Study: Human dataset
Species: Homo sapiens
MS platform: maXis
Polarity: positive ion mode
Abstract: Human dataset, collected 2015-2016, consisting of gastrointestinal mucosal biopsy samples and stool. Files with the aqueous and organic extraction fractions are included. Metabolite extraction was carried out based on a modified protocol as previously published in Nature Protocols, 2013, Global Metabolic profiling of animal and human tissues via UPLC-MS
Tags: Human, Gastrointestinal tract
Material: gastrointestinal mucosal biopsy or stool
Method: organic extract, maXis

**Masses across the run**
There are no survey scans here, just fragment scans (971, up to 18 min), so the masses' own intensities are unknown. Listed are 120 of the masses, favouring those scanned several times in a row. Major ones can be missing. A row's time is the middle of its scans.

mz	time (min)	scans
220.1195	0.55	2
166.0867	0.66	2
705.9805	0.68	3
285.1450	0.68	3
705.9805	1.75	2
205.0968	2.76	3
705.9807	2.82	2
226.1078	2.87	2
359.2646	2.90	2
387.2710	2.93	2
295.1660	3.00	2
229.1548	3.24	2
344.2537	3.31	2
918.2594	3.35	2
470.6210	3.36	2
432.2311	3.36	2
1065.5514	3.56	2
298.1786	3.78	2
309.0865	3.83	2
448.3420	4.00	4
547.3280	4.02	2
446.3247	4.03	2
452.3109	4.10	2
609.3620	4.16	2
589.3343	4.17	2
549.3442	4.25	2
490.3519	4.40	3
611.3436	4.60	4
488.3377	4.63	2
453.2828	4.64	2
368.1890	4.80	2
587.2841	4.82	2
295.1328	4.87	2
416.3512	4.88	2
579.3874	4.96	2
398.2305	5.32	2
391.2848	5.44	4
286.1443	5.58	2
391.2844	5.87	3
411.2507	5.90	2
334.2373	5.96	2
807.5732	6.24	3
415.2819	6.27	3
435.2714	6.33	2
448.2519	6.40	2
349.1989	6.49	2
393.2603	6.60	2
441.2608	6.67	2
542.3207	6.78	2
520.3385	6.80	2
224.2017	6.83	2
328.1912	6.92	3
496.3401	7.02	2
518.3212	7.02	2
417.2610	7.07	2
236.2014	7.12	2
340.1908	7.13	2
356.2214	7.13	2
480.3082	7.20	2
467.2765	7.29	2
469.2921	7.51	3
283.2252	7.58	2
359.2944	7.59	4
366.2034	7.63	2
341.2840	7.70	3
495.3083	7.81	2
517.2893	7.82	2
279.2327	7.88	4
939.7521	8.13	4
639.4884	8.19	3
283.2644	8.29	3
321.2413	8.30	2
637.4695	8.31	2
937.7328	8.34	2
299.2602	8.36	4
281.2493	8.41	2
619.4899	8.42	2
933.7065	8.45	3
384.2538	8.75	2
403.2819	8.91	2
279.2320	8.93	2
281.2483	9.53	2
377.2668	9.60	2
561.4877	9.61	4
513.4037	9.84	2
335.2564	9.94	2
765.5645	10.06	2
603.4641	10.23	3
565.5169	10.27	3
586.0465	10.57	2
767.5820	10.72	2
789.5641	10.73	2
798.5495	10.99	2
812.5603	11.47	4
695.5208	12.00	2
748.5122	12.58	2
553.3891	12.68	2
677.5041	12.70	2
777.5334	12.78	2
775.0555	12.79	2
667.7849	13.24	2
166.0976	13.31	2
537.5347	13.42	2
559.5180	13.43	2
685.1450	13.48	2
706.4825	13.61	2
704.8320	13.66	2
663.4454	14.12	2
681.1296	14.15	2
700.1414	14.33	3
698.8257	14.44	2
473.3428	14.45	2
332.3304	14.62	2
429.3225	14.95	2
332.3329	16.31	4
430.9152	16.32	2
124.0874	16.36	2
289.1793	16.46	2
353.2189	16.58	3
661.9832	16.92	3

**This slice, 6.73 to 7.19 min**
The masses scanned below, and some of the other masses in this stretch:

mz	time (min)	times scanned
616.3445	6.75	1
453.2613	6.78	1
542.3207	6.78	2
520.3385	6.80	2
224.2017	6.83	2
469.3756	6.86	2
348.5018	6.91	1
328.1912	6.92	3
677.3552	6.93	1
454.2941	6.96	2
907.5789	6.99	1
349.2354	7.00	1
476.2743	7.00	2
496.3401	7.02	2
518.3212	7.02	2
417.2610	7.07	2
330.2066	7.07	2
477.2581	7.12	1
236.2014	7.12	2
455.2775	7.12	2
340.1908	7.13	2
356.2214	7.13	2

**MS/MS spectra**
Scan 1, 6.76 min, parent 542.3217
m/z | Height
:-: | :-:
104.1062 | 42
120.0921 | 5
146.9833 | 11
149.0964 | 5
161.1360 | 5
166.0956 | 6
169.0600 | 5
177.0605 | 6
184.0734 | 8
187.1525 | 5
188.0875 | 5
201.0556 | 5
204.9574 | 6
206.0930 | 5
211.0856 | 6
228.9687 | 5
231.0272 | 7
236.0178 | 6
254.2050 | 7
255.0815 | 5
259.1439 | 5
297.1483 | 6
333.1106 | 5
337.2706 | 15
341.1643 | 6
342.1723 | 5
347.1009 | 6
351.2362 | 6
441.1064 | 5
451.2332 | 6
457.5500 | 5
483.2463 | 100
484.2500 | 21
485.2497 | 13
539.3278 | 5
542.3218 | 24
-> Neutral losses: C3H9N to 483.2463. Probably LPC 18:2, C26H50NO7P, as [M+Na]+. This ion alone may not settle the call.

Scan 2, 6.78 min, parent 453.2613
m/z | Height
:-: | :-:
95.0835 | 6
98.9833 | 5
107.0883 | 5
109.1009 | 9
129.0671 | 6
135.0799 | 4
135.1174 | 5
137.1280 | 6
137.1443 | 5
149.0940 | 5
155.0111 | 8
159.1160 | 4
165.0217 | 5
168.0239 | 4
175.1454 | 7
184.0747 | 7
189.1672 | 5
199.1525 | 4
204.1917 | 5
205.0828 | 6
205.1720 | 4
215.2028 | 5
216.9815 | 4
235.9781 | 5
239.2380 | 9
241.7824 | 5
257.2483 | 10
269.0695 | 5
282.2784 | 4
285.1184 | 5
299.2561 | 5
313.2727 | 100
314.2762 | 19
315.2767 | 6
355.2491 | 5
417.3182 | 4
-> By mass alone: 135.1174 C10H15+, 109.1009 C8H13+. No confident formula. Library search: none.

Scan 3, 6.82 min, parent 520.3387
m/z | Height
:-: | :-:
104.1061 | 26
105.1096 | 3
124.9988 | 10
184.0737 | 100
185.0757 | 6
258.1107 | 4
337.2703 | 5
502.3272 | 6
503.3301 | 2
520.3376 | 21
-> Comes out with scan 1, and together they fit one molecule, C26H50NO7P, as [M+Na]+ there and [M+H]+ here. Lipid: LPC 18:2 (C26H50NO7P, [M+H]+). Double-bond position and branching are not determined.

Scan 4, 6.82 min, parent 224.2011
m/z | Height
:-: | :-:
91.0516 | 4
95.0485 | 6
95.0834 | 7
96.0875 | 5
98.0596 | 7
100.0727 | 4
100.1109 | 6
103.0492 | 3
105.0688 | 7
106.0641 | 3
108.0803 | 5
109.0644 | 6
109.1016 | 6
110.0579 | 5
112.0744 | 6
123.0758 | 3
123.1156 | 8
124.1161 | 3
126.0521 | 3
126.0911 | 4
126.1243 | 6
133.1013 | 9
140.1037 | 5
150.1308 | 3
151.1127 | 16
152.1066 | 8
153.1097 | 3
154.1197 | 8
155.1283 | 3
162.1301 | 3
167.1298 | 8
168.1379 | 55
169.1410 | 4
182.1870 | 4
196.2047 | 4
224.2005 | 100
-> Neutral losses: C4H8 to 168.1379. Likely formula C14H25NO ([M+H]+, ion C14H26NO+).

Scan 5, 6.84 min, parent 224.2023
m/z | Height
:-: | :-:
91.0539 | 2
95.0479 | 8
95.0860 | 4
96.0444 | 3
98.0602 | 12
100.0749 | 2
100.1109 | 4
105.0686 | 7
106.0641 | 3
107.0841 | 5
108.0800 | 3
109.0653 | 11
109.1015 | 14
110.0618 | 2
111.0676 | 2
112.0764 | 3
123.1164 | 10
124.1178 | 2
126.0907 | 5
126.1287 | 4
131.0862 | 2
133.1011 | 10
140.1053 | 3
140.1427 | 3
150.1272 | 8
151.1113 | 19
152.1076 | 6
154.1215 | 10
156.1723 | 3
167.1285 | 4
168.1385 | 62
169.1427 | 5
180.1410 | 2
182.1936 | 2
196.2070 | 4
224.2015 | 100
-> Likely formula C14H25NO ([M+H]+, ion C14H26NO+).

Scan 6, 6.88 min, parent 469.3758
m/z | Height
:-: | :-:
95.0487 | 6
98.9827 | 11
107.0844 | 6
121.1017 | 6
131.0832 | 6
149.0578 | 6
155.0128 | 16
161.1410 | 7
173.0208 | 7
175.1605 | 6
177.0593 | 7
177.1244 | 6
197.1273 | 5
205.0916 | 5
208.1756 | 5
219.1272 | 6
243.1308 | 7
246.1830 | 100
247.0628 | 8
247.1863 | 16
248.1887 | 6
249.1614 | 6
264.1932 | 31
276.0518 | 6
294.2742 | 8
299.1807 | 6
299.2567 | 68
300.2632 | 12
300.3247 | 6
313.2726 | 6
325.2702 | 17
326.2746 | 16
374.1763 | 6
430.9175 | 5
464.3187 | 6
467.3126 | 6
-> Comes out with scan 4, and together they fit one molecule, C14H25NO, as [M+H]+ there and [2M+Na]+ here. From this scan alone: By mass alone: 121.1017 C9H13+. No confident formula. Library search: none.

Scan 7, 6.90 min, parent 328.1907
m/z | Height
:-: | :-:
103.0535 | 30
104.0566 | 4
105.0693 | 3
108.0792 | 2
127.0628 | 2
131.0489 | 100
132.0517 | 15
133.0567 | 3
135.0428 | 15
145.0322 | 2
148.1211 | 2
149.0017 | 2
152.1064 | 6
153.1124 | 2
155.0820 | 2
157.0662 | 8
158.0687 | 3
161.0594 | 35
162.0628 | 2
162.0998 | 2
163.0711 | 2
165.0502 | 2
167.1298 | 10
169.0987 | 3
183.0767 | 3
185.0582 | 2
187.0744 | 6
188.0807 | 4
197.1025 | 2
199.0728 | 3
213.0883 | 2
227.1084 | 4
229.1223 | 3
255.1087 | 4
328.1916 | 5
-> The ion is C20H26NO3+. Likely class: Benzodioxoles.

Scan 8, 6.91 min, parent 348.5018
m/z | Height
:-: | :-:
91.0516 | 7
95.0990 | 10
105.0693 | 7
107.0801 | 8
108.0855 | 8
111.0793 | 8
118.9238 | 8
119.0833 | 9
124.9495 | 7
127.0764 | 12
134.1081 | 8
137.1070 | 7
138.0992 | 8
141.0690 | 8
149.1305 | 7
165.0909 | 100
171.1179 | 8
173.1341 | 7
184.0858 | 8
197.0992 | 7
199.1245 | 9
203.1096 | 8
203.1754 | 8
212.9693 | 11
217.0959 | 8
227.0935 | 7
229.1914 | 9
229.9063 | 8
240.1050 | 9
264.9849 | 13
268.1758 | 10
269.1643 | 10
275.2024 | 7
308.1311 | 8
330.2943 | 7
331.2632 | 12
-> By mass alone: 137.1070 C8H13N2+, 127.0764 C7H11O2+, 107.0801 C3H11N2O2+. No confident formula. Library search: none.

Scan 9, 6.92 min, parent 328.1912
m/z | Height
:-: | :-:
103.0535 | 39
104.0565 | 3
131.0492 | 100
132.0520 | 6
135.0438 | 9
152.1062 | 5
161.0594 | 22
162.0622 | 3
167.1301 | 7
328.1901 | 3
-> The ion is C20H26NO3+. Likely class: Benzodioxoles.

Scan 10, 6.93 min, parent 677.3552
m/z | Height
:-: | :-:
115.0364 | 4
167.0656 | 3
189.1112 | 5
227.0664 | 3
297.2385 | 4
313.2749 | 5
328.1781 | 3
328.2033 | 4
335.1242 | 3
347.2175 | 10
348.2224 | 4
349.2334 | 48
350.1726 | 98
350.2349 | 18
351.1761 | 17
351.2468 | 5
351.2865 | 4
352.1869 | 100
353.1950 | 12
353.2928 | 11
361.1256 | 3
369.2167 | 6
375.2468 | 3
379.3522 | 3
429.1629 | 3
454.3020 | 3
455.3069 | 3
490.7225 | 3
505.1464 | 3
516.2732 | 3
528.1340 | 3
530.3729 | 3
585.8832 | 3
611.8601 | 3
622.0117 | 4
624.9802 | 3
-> Tentatively Retrofractamide A, CC(C)CNC(=O)C=CC=CCCC=Cc1ccc2c(c1)OCO2 (C20H25NO3, [2M+Na]+). Likely class: Benzodioxoles. This ion alone may not settle the call.

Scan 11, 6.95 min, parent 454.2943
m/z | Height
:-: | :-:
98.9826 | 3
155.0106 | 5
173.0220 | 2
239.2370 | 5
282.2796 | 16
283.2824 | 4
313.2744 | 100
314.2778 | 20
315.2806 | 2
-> LPE 16:0, C21H44NO7P, [M+H]+; lysophosphatidylethanolamine by its class-specific fragments.

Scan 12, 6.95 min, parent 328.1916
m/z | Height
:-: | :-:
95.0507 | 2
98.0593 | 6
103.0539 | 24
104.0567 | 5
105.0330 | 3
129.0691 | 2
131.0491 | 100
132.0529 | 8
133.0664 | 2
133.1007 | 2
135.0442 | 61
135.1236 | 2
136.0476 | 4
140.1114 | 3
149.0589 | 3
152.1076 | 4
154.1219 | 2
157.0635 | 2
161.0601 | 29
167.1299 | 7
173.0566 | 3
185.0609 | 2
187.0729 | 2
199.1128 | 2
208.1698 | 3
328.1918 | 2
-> Elutes with scan 10, and the two masses fit one molecule, C20H25NO3, as [2M+Na]+ there and [M+H]+ here. The ion is then C20H26NO3+.

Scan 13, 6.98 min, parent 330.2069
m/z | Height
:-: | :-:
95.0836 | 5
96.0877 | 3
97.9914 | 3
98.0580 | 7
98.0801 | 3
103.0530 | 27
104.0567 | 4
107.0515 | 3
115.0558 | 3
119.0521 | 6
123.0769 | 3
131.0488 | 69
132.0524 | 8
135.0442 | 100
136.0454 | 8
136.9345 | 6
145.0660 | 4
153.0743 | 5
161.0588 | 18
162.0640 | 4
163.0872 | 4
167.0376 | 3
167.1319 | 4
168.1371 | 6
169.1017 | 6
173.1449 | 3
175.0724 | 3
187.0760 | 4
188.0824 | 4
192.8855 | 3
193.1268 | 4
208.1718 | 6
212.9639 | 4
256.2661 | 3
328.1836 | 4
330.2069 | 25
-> The ion is C20H28NO3+. Likely class: Benzodioxoles.

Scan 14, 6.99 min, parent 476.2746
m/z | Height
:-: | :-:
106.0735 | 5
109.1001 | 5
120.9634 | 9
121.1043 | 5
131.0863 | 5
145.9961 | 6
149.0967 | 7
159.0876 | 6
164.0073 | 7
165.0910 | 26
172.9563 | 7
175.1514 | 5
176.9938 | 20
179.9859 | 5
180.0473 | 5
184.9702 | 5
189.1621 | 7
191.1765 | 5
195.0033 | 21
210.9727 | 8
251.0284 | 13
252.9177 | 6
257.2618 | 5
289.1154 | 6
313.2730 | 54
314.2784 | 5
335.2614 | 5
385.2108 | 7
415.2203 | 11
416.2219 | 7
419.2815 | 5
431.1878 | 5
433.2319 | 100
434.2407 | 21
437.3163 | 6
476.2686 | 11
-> Appears at about the same time as scan 11, and together they fit one molecule, C21H44NO7P, as [M+H]+ there and [M+Na]+ here. Probably LPE 16:0, C21H44NO7P, as [M+Na]+.

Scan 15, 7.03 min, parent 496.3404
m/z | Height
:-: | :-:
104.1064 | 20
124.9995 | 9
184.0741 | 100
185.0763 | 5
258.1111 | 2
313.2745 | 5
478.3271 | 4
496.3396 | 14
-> Lipid: LPC 16:0 (C24H50NO7P, [M+H]+).

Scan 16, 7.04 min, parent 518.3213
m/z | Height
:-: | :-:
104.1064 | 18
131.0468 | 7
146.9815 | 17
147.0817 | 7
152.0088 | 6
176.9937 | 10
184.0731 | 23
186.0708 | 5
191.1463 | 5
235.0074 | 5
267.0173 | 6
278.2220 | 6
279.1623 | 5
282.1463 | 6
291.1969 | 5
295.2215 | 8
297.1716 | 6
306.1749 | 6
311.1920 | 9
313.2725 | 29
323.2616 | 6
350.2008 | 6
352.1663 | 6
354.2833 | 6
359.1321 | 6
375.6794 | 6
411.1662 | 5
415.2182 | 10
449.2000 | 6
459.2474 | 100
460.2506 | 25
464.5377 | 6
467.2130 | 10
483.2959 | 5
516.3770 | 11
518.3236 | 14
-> Elutes with scan 15, and together they fit one molecule, C24H50NO7P, as [M+H]+ there and [M+Na]+ here. Neutral losses: C3H9N to 459.2474. A weak lead: LPC 16:0, C24H50NO7P, [M+Na]+.

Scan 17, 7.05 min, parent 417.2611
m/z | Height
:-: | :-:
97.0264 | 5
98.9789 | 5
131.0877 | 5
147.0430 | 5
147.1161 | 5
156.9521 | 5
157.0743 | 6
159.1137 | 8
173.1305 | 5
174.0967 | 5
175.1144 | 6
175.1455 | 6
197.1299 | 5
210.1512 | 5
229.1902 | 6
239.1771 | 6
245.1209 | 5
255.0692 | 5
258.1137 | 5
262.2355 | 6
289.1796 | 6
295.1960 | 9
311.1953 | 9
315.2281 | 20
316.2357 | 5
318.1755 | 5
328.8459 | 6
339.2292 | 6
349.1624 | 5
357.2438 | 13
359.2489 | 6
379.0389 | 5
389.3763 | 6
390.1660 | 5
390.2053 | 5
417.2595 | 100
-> Tentative composition C23H38NaO5+.

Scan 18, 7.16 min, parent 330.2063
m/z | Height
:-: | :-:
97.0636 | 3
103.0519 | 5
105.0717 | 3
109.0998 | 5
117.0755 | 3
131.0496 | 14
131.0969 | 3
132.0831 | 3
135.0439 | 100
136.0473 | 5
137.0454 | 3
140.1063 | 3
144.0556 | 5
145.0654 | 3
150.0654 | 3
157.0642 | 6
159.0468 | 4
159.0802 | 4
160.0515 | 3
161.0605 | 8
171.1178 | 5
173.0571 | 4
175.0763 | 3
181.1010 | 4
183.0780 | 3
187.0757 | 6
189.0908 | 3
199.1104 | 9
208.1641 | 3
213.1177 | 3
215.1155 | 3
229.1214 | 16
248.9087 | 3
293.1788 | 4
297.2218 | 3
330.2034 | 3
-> The ion is C20H28NO3+.

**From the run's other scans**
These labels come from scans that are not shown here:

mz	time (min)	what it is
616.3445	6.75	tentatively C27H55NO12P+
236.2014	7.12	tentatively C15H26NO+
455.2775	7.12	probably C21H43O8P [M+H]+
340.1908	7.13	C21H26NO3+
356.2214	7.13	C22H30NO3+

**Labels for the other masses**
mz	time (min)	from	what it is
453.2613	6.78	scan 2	no label
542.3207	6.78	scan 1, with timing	probably [M+Na]+ of the molecule that gives 520.3385 (LPC 18:2)
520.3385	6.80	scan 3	LPC 18:2, C26H50NO7P [M+H]+
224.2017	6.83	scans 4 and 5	probably C14H25NO [M+H]+
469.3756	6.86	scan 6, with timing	probably [2M+Na]+ of the molecule that gives 224.2017 (C14H25NO)
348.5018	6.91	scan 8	no label
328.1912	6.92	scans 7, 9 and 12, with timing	probably [M+H]+ of the molecule that gives 677.3552 (tentatively Retrofractamide A)
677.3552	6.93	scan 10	tentatively Retrofractamide A, C20H25NO3 [2M+Na]+
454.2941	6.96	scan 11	LPE 16:0, C21H44NO7P [M+H]+
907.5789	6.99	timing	probably [2M+H]+ of the molecule that gives 454.2941 (LPE 16:0)
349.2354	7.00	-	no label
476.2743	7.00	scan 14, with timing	probably [M+Na]+ of the molecule that gives 454.2941 (LPE 16:0)
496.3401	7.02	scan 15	LPC 16:0, C24H50NO7P [M+H]+
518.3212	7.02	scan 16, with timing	probably [M+Na]+ of the molecule that gives 496.3401 (LPC 16:0)
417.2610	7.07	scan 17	tentatively C23H38NaO5+
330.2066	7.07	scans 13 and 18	C20H28NO3+
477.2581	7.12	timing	probably [M+Na]+ of the molecule that gives 455.2775 (C21H43O8P)

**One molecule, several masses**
- At 6.80 min, 2 masses probably come from one molecule, LPC 18:2 (C26H50NO7P): 520.3385 [M+H]+ and 542.3207 [M+Na]+.
- At 6.83 min, 2 masses probably come from one molecule, C14H25NO: 224.2017 [M+H]+ and 469.3756 [2M+Na]+.
- At 6.93 min, 2 masses probably come from one molecule, tentatively Retrofractamide A (C20H25NO3): 677.3552 [2M+Na]+ and 328.1912 [M+H]+.
- At 6.96 min, 3 masses probably come from one molecule, LPE 16:0 (C21H44NO7P): 454.2941 [M+H]+, 476.2743 [M+Na]+ and 907.5789 [2M+H]+.
- At 7.02 min, 2 masses probably come from one molecule, LPC 16:0 (C24H50NO7P): 496.3401 [M+H]+ and 518.3212 [M+Na]+.
- At 7.12 min, 2 masses probably come from one molecule, C21H43O8P: 455.2775 [M+H]+ and 477.2581 [M+Na]+.